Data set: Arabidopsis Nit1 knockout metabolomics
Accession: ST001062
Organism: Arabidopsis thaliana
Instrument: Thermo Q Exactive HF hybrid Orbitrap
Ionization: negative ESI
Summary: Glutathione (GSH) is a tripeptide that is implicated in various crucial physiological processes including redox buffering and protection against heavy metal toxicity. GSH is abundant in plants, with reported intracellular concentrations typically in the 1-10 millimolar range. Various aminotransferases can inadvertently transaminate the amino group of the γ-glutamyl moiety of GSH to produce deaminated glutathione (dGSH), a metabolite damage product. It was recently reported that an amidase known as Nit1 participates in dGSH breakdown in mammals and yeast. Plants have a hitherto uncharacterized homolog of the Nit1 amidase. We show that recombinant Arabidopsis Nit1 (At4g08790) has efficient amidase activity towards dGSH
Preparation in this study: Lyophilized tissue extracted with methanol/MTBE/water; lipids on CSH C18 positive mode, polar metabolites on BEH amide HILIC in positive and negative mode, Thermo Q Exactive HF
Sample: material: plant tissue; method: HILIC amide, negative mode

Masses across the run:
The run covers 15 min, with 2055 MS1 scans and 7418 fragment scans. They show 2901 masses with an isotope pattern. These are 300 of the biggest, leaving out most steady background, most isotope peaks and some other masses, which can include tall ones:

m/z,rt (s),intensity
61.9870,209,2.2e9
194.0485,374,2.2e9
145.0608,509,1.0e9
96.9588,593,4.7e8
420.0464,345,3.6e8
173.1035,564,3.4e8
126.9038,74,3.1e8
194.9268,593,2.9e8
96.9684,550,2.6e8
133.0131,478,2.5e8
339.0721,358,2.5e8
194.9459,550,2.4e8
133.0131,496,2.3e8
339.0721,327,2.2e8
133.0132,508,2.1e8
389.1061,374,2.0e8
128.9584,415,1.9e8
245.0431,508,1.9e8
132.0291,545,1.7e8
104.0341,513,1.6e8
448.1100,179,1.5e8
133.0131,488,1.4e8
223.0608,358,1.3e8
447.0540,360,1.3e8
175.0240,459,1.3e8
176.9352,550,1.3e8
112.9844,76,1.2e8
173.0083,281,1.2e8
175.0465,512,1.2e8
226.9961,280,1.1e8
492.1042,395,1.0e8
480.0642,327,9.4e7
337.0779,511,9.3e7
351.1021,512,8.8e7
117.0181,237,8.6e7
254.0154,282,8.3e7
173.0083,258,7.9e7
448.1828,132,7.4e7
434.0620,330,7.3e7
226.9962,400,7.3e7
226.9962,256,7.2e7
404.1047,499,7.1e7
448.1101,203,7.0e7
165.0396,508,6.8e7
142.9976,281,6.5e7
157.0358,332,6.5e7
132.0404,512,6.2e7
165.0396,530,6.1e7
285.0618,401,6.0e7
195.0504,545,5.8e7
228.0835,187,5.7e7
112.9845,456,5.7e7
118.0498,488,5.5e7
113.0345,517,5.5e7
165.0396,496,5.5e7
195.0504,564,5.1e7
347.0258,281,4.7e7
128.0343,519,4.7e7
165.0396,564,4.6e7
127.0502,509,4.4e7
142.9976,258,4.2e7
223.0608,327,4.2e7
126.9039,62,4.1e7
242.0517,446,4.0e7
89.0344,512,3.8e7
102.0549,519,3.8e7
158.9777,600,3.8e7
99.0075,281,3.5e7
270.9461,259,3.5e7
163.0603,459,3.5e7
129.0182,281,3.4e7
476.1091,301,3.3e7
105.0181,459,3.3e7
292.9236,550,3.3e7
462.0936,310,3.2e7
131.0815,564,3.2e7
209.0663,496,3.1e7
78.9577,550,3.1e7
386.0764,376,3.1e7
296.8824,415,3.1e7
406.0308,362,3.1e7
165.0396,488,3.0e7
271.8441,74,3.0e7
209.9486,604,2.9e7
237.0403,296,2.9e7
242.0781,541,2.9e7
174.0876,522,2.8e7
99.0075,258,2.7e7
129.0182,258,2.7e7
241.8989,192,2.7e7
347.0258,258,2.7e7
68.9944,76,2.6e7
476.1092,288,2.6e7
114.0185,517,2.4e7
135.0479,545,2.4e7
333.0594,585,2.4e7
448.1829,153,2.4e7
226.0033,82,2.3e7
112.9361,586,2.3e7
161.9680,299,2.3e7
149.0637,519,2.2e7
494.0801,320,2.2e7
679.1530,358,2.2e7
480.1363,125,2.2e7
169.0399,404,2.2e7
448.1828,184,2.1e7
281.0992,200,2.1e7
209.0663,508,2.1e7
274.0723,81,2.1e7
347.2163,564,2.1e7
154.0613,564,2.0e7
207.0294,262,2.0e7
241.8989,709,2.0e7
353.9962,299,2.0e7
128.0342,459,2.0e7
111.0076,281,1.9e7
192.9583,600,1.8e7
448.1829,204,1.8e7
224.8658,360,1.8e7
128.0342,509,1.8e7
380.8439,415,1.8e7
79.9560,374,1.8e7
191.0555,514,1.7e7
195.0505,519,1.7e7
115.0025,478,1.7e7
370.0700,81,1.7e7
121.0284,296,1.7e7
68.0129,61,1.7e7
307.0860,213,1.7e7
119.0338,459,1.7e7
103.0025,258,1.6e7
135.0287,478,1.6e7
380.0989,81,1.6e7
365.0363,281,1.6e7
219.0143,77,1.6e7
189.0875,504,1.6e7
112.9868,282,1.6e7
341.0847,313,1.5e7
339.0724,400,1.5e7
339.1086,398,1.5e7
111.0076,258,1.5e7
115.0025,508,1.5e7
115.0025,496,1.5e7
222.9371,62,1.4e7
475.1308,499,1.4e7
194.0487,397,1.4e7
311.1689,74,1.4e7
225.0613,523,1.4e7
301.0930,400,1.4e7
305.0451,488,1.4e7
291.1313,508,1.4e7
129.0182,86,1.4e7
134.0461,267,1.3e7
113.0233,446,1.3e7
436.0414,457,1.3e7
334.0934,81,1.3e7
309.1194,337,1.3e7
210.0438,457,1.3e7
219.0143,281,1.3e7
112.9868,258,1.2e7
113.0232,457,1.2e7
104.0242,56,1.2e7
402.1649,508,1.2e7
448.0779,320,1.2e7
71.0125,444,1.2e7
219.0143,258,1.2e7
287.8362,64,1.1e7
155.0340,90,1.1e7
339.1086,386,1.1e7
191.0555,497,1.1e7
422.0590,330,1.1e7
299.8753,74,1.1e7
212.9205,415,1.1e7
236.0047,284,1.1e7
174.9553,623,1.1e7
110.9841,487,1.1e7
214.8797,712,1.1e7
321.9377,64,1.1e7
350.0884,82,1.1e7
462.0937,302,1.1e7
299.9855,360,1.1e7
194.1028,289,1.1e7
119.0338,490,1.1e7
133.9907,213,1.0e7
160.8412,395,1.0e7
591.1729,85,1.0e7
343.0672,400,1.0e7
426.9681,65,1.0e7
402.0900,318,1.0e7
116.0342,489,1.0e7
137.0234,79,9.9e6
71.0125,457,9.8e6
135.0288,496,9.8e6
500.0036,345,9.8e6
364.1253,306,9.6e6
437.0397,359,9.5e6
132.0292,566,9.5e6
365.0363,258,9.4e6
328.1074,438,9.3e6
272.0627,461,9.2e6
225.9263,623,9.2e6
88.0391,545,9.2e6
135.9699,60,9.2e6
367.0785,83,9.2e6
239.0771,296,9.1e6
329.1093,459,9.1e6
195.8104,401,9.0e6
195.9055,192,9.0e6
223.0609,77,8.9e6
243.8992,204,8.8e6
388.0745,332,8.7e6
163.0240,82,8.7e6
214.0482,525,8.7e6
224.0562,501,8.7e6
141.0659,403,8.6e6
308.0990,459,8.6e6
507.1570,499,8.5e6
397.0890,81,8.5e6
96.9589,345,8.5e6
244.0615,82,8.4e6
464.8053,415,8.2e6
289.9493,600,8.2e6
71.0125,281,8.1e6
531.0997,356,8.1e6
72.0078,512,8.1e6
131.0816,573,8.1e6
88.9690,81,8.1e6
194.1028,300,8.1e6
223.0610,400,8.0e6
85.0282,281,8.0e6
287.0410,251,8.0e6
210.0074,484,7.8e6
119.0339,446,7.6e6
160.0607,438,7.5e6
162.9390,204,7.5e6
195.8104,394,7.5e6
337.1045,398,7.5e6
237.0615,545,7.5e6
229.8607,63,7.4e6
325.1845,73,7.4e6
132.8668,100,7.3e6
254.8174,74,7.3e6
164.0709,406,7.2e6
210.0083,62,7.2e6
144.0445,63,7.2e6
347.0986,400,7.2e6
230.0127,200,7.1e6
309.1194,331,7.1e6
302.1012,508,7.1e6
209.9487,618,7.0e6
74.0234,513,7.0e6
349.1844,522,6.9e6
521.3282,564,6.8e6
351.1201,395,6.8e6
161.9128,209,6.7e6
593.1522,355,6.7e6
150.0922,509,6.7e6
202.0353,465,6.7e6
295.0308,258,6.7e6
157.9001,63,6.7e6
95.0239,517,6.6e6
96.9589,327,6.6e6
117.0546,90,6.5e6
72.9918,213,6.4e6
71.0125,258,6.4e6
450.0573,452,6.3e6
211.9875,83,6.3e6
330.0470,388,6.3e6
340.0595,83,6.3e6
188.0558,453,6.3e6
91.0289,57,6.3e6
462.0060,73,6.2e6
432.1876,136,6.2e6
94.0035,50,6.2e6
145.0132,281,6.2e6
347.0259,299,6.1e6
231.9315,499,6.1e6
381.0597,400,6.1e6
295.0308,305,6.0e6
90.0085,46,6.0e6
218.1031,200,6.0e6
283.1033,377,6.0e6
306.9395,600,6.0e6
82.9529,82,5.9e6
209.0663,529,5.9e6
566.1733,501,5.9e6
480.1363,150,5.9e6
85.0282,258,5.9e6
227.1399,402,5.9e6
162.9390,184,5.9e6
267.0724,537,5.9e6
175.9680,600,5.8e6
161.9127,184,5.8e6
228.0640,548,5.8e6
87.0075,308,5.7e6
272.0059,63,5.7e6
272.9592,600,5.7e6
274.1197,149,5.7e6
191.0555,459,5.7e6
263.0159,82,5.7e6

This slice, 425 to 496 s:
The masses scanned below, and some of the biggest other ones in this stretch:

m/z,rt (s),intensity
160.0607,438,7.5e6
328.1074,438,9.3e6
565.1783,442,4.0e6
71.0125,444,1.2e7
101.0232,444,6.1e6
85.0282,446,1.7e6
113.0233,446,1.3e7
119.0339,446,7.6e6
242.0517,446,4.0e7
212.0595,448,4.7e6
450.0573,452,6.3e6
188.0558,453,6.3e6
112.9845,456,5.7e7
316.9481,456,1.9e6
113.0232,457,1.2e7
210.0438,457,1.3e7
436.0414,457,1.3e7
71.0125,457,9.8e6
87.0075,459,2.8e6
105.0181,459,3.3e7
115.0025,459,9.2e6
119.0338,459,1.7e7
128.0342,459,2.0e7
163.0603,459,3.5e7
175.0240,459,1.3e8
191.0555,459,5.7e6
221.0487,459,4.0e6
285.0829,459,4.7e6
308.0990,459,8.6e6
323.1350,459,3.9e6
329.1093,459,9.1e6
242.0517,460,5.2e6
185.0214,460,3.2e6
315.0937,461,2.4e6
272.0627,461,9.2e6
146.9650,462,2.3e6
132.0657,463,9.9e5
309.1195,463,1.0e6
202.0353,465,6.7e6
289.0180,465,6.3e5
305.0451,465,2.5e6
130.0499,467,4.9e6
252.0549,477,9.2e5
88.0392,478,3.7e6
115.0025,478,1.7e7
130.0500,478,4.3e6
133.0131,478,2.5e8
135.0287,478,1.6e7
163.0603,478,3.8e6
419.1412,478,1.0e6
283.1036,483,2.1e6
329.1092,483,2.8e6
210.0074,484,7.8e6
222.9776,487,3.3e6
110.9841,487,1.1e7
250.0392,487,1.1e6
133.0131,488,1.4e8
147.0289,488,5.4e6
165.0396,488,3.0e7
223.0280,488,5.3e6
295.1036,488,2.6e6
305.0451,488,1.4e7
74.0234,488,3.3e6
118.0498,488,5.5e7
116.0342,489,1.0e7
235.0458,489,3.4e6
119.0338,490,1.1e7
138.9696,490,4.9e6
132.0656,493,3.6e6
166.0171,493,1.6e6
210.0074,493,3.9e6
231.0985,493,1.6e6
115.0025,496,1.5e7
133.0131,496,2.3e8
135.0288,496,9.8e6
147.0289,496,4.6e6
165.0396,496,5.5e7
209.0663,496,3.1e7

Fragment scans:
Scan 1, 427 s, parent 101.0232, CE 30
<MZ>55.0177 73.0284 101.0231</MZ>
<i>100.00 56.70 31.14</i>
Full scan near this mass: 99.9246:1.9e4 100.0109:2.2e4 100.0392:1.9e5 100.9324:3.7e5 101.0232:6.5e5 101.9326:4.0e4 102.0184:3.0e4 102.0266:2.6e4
The ion is C4H5O3-. This scan alone may not settle the call. (p = 0.98).
Assigned peaks:
55.0177 C3H3O-
73.0284 C3H5O2-
101.0231 C4H5O3- precursor

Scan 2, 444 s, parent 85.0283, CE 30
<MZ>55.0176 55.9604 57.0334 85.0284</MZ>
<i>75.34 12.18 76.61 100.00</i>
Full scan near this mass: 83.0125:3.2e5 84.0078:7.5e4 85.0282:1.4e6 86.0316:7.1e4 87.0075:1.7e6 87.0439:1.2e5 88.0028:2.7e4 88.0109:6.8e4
Best ion formula, uncertain: C4H5O2-. (p = 0.54).
Assigned peaks:
55.0176 C3H3O-
57.0334 C3H5O-
85.0284 C4H5O2- precursor

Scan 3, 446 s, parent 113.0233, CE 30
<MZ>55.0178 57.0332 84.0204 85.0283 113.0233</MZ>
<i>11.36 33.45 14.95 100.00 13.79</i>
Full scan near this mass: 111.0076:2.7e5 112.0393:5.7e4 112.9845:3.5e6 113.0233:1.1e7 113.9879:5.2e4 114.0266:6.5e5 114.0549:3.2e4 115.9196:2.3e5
C5H5O3-; most likely C5H6O3 as [M-H]-. No structure assigned. (p = 0.98). Class: Organooxygen compounds.
Candidates for C5H6O3 [M-H]-, with the chance of each:
CC1=C(O)C(=O)CO1 0.31
3-hydroxy-2-oxopent-3-enal, CC=C(O)C(=O)C=O 0.05
5-hydroxy-2-oxopent-3-enal, O=CC(=O)C=CCO 0.04
CC1=COC(O)C1=O (in silico) 0.03
none of these 0.57
Assigned peaks:
55.0178 C3H3O-
57.0332 C3H5O-
85.0283 C4H5O2-
113.0233 C5H5O3- precursor

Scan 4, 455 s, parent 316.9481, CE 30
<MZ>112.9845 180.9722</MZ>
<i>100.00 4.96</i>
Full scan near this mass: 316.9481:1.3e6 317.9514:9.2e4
Reads as salt cluster ion (C5HO6F6Na2-). (p = 0.95)

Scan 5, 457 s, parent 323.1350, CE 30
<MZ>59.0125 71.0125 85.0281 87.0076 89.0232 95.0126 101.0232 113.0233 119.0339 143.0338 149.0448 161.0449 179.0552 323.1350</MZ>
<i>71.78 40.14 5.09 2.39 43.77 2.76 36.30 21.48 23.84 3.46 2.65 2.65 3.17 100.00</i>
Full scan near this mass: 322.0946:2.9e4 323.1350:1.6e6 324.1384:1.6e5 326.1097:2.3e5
C13H23O9-; most likely C13H24O9 as [M-H]-. No structure assigned. (p = 0.97).
Assigned peaks:
59.0125 C2H3O2-
71.0125 C3H3O2-
85.0281 C4H5O2-
89.0232 C3H5O3-
101.0232 C4H5O3-
113.0233 C5H5O3-
119.0339 C4H7O4-
143.0338 C6H7O4-
179.0552 C6H11O6-
323.1350 C13H23O9- precursor

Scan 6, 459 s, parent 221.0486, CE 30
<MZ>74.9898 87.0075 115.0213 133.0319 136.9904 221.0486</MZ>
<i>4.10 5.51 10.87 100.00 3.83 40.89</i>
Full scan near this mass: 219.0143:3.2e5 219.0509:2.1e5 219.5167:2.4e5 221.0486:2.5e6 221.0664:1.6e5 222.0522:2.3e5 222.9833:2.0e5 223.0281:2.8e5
Best ion formula, uncertain: C8H13O5S-. (p = 0.64).
Assigned peaks:
74.9898 C2H3OS-
87.0075 C3H3O3-
115.0213 C5H7OS-
133.0319 C5H9O2S-
221.0486 C8H13O5S- precursor

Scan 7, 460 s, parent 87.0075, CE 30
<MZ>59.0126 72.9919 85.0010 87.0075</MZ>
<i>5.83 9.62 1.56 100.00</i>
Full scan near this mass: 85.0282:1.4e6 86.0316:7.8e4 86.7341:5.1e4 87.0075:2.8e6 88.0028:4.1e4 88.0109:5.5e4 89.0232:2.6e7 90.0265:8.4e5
Best ion formula, uncertain: C3H3O3-. (p = 0.72).
Candidates for C3H4O3 [M-H]-, with the chance of each:
Pyruvic acid, CC(=O)C(=O)O 0.07
1,4-dioxaspiro[2.2]pentan-2-ol, OC1OC12CO2 0.04
none of these 0.89
Assigned peaks:
59.0126 C2H3O2-
72.9919 C2HO3-

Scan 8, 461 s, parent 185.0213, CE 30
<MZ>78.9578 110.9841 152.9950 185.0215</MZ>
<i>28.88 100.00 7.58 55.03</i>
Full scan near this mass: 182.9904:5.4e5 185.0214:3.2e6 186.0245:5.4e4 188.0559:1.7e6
The ion is C4H10O6P-. (p = 1.00). Class: Organic phosphoric acids and derivatives.
Assigned peaks:
78.9578 O3P-
110.9841 CH4O4P-
152.9950 C3H6O5P-
185.0215 C4H10O6P- precursor

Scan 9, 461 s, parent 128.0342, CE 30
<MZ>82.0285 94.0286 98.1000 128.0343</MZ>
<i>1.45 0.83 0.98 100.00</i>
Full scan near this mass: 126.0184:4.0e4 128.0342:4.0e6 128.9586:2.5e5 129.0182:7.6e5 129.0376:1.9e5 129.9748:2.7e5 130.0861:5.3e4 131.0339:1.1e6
Best ion formula, uncertain: C5H6NO3-.

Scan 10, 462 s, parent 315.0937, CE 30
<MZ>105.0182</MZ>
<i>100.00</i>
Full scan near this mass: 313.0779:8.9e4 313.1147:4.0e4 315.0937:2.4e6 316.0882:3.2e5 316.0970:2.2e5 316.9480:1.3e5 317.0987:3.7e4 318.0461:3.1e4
Best ion formula, uncertain: C10H19O11-. This scan alone may not settle the call. (p = 0.80).
Assigned peaks:
105.0182 C3H5O4-

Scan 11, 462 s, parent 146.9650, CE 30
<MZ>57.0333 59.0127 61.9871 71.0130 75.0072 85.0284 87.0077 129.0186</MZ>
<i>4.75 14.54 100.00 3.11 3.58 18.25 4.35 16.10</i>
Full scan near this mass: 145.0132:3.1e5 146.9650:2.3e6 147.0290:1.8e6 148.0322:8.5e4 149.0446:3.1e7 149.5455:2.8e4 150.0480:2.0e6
Likely inorganic or metal-containing ion. This scan alone may not settle the call. (p = 0.77)

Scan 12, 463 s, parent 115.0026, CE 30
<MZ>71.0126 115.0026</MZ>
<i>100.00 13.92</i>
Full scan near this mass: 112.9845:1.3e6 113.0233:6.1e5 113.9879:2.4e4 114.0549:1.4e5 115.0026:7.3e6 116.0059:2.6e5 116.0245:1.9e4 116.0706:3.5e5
C4H3O4-; most likely C4H4O4 as [M-H]-. No structure assigned. This scan alone may not settle the call. (p = 0.71).
Candidates for C4H4O4 [M-H]-, with the chance of each:
Fumaric acid, O=C(O)C=CC(=O)O 0.33
2-oxooxetane-3-carboxylic acid, O=C(O)C1COC1=O 0.05
3-hydroxy-4-oxobut-2-enoic acid, O=CC(O)=CC(=O)O 0.03
none of these 0.59
Assigned peaks:
71.0126 C3H3O2-
115.0026 C4H3O4- precursor

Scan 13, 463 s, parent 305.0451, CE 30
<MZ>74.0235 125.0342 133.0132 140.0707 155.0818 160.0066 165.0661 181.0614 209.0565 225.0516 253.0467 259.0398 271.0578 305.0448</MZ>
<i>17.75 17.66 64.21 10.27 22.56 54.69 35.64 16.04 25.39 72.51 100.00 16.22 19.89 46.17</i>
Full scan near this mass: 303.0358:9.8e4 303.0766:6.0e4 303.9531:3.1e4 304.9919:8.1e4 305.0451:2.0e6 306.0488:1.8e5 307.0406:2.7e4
Best ion formula, uncertain: C10H13N2O7S-. (p = 0.81).
Assigned peaks:
74.0235 C2H4NO2-
125.0342 C5H5N2O2-
133.0132 C4H5O5-
140.0707 C7H10NO2-
155.0818 C7H11N2O2-
160.0066 C5H6NO3S-
165.0661 C8H9N2O2-
181.0614 C8H9N2O3-
305.0448 C10H13N2O7S- precursor

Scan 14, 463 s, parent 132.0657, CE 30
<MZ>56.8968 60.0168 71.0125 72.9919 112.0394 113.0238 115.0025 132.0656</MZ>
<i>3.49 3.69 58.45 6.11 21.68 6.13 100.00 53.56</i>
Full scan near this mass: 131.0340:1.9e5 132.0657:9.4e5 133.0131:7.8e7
Best ion formula, uncertain: C5H10NO3-.

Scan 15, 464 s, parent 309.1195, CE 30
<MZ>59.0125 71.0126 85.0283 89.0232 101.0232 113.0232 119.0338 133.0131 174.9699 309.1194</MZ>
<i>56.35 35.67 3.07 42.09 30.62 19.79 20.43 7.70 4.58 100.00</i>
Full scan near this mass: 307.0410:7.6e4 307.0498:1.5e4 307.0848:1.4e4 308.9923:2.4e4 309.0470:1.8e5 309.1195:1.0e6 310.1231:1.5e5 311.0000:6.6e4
The ion is C12H21O9-. (p = 1.00).
Assigned peaks:
59.0125 C2H3O2-
71.0126 C3H3O2-
85.0283 C4H5O2-
89.0232 C3H5O3-
101.0232 C4H5O3-
113.0232 C5H5O3-
119.0338 C4H7O4-
133.0131 C4H5O5-
309.1194 C12H21O9- precursor

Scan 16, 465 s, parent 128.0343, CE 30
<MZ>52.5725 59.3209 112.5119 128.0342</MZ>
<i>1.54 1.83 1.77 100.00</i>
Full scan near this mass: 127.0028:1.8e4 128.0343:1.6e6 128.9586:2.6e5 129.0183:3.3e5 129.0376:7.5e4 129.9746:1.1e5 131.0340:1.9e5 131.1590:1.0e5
The ion is C5H6NO3-. This scan alone may not settle the call.

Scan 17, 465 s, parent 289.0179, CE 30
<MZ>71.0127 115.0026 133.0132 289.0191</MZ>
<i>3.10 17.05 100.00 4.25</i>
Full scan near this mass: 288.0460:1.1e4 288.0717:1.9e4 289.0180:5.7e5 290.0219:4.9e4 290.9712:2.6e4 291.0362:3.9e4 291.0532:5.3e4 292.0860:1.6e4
Best ion formula, uncertain: C10H9O10-. (p = 0.56).
Candidates for C10H10O10 [M-H]-, with the chance of each:
O=CCC1(O)CC(=O)OC(C(=O)O)CC(=O)OOC1=O 0.10
1,4,7,10,13-pentaoxacyclopentadecane-2,5,8,11,14-pentone, O=C1COC(=O)COC(=O)COC(=O)COC(=O)CO1 0.04
none of these 0.86
Assigned peaks:
115.0026 C4H3O4-
133.0132 C4H5O5-
289.0191 C10H9O10- precursor

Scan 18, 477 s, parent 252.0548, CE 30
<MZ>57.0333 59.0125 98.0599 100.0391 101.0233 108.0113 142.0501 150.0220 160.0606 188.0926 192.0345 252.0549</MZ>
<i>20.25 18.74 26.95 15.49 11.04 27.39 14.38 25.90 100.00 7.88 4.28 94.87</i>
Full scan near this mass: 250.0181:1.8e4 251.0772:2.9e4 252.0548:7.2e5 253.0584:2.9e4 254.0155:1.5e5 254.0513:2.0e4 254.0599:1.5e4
C8H14NO6S-; most likely C8H15NO6S as [M-H]-. No structure assigned. (p = 0.99).
Candidates for C8H15NO6S [M-H]-, with the chance of each:
CC(O)(CC(=O)O)CC(=O)NCCS(=O)O (in silico) 0.22
none of these 0.78
Assigned peaks:
57.0333 C3H5O-
59.0125 C2H3O2-
98.0599 C5H8NO-
100.0391 C4H6NO2-
101.0233 C4H5O3-
108.0113 C2H6NO2S-
142.0501 C6H8NO3-
150.0220 C4H8NO3S-
160.0606 C6H10NO4-
188.0926 C8H14NO4-
252.0549 C8H14NO6S- precursor

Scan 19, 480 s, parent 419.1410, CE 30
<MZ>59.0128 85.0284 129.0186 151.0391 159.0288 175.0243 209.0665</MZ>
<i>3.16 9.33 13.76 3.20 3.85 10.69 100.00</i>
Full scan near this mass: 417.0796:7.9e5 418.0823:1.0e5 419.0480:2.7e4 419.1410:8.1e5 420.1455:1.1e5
The ion is C14H27O14-. Another ion of the same compound would help confirm this. (p = 0.97).
Assigned peaks:
85.0284 C4H5O2-
129.0186 C5H5O4-
175.0243 C6H7O6-
209.0665 C7H13O7-

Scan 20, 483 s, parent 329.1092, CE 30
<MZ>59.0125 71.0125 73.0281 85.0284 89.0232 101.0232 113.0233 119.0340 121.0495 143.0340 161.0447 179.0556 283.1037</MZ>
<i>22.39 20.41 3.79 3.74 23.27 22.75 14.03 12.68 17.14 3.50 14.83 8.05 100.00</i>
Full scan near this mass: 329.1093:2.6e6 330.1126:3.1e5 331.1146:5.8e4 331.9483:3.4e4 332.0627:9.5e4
The ion is C11H21O11-. (p = 1.00).
Assigned peaks:
59.0125 C2H3O2-
71.0125 C3H3O2-
89.0232 C3H5O3-
101.0232 C4H5O3-
113.0233 C5H5O3-
119.0340 C4H7O4-
121.0495 C4H9O4-
161.0447 C6H9O5-
179.0556 C6H11O6-
283.1037 C10H19O9-

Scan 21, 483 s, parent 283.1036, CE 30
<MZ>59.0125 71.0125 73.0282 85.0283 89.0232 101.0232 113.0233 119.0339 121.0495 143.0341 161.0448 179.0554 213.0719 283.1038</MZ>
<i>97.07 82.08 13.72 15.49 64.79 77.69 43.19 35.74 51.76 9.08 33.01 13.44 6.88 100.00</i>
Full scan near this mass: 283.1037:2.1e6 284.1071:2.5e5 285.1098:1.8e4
Elutes with scan 20, whose fragments include this mass, so it may be a piece broken off in the ion source. Going by this scan only: The ion is C10H19O9-. (p = 1.00).
Assigned peaks:
59.0125 C2H3O2-
71.0125 C3H3O2-
73.0282 C3H5O2-
85.0283 C4H5O2-
89.0232 C3H5O3-
101.0232 C4H5O3-
113.0233 C5H5O3-
119.0339 C4H7O4-
121.0495 C4H9O4-
143.0341 C6H7O4-
161.0448 C6H9O5-
179.0554 C6H11O6-
283.1038 C10H19O9- precursor

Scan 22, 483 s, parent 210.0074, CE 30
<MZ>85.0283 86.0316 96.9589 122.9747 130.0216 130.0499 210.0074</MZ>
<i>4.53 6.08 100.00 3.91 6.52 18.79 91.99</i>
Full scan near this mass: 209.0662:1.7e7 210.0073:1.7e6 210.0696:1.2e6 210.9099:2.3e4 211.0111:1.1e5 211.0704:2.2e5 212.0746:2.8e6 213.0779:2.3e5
C5H8NO6S-; most likely C5H9NO6S as [M-H]-. No structure assigned. (p = 0.72).
Assigned peaks:
85.0283 C4H5O2-
96.9589 HO4S-
130.0499 C5H8NO3-
210.0074 C5H8NO6S- precursor

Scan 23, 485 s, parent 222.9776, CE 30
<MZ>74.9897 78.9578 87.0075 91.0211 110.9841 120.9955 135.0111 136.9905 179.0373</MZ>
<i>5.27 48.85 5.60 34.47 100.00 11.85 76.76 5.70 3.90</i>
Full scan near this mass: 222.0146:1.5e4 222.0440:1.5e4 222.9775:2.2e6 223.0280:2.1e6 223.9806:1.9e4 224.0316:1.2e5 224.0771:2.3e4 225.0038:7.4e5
The ion is C2H9O8P2-. (p = 0.94).
Assigned peaks:
78.9578 O3P-
110.9841 CH4O4P-

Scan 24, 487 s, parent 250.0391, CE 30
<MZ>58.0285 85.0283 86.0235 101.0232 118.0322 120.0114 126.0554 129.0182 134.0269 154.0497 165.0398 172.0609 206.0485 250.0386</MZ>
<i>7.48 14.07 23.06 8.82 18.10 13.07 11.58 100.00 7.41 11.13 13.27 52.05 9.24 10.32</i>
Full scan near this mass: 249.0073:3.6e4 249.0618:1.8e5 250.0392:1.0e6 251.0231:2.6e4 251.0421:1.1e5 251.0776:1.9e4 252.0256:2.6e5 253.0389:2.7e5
C8H12NO6S-; most likely C8H13NO6S as [M-H]-. No structure assigned. (p = 1.00). Class: Carboxylic acids and derivatives.
Candidates for C8H13NO6S [M-H]-, with the chance of each:
O=C(O)CCC(NC(CS)C(=O)O)C(=O)O 0.15
O=C(CCC(O)C(=O)O)NC(CS)C(=O)O (in silico) 0.12
none of these 0.73
Assigned peaks:
58.0285 C2H4NO-
85.0283 C4H5O2-
86.0235 C3H4NO2-
101.0232 C4H5O3-
118.0322 C4H8NOS-
120.0114 C3H6NO2S-
126.0554 C6H8NO2-
129.0182 C5H5O4-
134.0269 C4H8NO2S-
154.0497 C7H8NO3-
165.0398 C5H9O6-
172.0609 C7H10NO4-
206.0485 C7H12NO4S-
250.0386 C8H12NO6S- precursor

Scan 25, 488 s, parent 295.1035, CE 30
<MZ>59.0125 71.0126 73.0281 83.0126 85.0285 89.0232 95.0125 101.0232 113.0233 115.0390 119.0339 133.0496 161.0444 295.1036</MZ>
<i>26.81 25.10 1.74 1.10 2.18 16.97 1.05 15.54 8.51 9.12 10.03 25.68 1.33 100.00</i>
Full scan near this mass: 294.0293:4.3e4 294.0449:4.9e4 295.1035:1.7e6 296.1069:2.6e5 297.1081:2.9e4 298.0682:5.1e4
C11H19O9-; most likely C11H20O9 as [M-H]-. No structure assigned. (p = 0.97).
Assigned peaks:
59.0125 C2H3O2-
71.0126 C3H3O2-
73.0281 C3H5O2-
83.0126 C4H3O2-
85.0285 C4H5O2-
89.0232 C3H5O3-
101.0232 C4H5O3-
113.0233 C5H5O3-
115.0390 C5H7O3-
119.0339 C4H7O4-
133.0496 C5H9O4-
161.0444 C6H9O5-
295.1036 C11H19O9- precursor

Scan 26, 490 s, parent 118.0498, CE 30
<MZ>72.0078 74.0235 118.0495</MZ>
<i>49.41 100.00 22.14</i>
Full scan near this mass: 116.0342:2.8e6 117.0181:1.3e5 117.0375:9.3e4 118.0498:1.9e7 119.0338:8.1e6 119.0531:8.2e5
C4H9NO3, seen as [M-H]-; assigned to threonine, CC(O)C(N)C(=O)O. (p = 0.93). Class: Carboxylic acids and derivatives.
Candidates for C4H9NO3 [M-H]-, with the chance of each:
threonine, CC(O)C(N)C(=O)O 0.93
none of these 0.07
Assigned peaks:
72.0078 C2H2NO2-
74.0235 C2H4NO2- glycinate
118.0495 C4H8NO3- precursor

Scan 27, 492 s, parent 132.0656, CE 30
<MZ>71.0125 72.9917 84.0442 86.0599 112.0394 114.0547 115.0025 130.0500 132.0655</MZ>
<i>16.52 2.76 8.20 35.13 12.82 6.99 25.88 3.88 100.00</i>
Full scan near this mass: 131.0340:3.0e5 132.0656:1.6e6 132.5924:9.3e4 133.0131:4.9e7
The ion is C5H10NO3-. (p = 1.00).
Assigned peaks:
71.0125 C3H3O2-
72.9917 C2HO3-
84.0442 C4H6NO-
86.0599 C4H8NO-
114.0547 C5H8NO2-
132.0655 C5H10NO3- precursor

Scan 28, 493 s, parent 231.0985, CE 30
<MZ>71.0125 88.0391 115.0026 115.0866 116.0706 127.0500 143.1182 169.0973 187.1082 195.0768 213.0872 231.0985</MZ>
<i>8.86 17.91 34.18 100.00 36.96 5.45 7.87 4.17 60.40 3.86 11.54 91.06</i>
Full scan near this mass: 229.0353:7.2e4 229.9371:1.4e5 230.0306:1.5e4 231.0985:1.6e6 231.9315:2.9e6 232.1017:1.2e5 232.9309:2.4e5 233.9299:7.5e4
The ion is C9H15N2O5-. (p = 1.00).
Assigned peaks:
71.0125 C3H3O2-
88.0391 C3H6NO2-
115.0026 C4H3O4-
115.0866 C5H11N2O-
116.0706 C5H10NO2-
127.0500 C5H7N2O2-
143.1182 C7H15N2O-
169.0973 C8H13N2O2-
187.1082 C8H15N2O3-
213.0872 C9H13N2O4-
231.0985 C9H15N2O5- precursor

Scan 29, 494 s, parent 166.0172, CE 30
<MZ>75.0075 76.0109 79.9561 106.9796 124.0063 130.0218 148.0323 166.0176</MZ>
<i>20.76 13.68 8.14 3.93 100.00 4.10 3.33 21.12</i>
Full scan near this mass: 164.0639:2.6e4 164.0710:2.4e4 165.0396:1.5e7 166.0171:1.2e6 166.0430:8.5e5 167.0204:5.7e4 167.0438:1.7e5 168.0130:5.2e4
The ion is C4H8NO4S-. (p = 0.98).
Assigned peaks:
75.0075 C2H3O3-
124.0063 C2H6NO3S-
166.0176 C4H8NO4S- precursor

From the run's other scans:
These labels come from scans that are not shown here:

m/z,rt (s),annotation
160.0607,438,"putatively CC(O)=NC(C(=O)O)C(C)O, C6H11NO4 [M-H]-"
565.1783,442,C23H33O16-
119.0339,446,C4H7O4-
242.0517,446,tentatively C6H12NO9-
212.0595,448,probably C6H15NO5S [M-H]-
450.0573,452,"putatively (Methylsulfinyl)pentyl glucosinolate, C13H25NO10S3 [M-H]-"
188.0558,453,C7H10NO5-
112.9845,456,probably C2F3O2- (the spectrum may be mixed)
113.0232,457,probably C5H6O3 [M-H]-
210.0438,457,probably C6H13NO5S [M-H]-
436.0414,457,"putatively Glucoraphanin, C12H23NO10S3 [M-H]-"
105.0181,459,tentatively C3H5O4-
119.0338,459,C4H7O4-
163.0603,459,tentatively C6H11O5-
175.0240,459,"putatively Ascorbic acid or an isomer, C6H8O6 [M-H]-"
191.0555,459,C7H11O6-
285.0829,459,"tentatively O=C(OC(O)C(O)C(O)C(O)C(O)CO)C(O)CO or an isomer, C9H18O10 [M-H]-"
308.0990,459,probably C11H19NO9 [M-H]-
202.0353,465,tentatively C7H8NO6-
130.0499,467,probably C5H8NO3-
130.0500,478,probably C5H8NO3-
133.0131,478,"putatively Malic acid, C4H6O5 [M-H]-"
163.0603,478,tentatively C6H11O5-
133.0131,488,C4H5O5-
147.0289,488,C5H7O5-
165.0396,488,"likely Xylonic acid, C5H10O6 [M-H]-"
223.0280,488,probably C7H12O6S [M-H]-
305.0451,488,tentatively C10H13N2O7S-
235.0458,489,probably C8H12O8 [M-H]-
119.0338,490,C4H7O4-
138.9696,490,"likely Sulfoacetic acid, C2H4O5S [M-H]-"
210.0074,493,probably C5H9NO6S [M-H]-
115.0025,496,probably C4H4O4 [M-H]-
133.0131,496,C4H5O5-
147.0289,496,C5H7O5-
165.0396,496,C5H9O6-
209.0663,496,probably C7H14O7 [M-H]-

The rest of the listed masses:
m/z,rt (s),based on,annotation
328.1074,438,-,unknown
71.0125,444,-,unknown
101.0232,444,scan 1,probably C4H5O3-
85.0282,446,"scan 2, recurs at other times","tentatively C4H5O2- (perhaps background, or a peak's tail)"
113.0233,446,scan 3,probably C5H6O3 [M-H]-
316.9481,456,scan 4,probably a salt cluster ion
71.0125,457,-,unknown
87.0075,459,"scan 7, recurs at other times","tentatively C3H3O3- (perhaps background, or a peak's tail)"
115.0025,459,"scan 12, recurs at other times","probably C4H4O4 [M-H]- (perhaps background, or a peak's tail)"
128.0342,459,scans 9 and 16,tentatively C5H6NO3-
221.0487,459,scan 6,tentatively C8H13O5S-
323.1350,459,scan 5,probably C13H24O9 [M-H]-
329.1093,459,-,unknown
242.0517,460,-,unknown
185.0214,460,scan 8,C4H10O6P-
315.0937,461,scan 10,tentatively C10H19O11-
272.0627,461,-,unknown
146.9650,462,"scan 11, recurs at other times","probably an inorganic or metal-containing ion (perhaps background, or a peak's tail)"
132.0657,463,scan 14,tentatively C5H10NO3-
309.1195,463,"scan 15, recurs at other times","C12H21O9- (perhaps background, or a peak's tail)"
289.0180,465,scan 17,tentatively C10H9O10-
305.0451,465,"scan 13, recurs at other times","tentatively C10H13N2O7S- (perhaps background, or a peak's tail)"
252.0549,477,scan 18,probably C8H15NO6S [M-H]-
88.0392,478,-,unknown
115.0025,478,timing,probably [M-H-H2O]- of the molecule that gives 133.0131 (putatively Malic acid)
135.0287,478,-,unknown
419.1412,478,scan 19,probably C14H27O14-
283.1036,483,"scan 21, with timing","C10H19O9-, probably an in-source fragment of the molecule that gives 329.1092 (C11H21O11-)"
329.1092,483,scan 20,C11H21O11-
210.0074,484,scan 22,probably C5H9NO6S [M-H]-
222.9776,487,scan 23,C2H9O8P2-
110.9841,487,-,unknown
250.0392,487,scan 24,probably C8H13NO6S [M-H]-
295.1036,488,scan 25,probably C11H20O9 [M-H]-
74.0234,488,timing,probably an in-source fragment of the molecule that gives 118.0498 (threonine)
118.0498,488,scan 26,"threonine, C4H9NO3 [M-H]-"
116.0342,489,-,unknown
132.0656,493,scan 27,C5H10NO3-
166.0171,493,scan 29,C4H8NO4S-
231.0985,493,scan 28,C9H15N2O5-
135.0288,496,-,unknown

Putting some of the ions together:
- At 478 s, 2 masses probably come from one molecule, putatively Malic acid (C4H6O5): 133.0131 [M-H]- and 115.0025 [M-H-H2O]-.
- At 488 s, 2 masses probably come from one molecule, threonine (C4H9NO3): 118.0498 [M-H]- and 74.0234 fragment.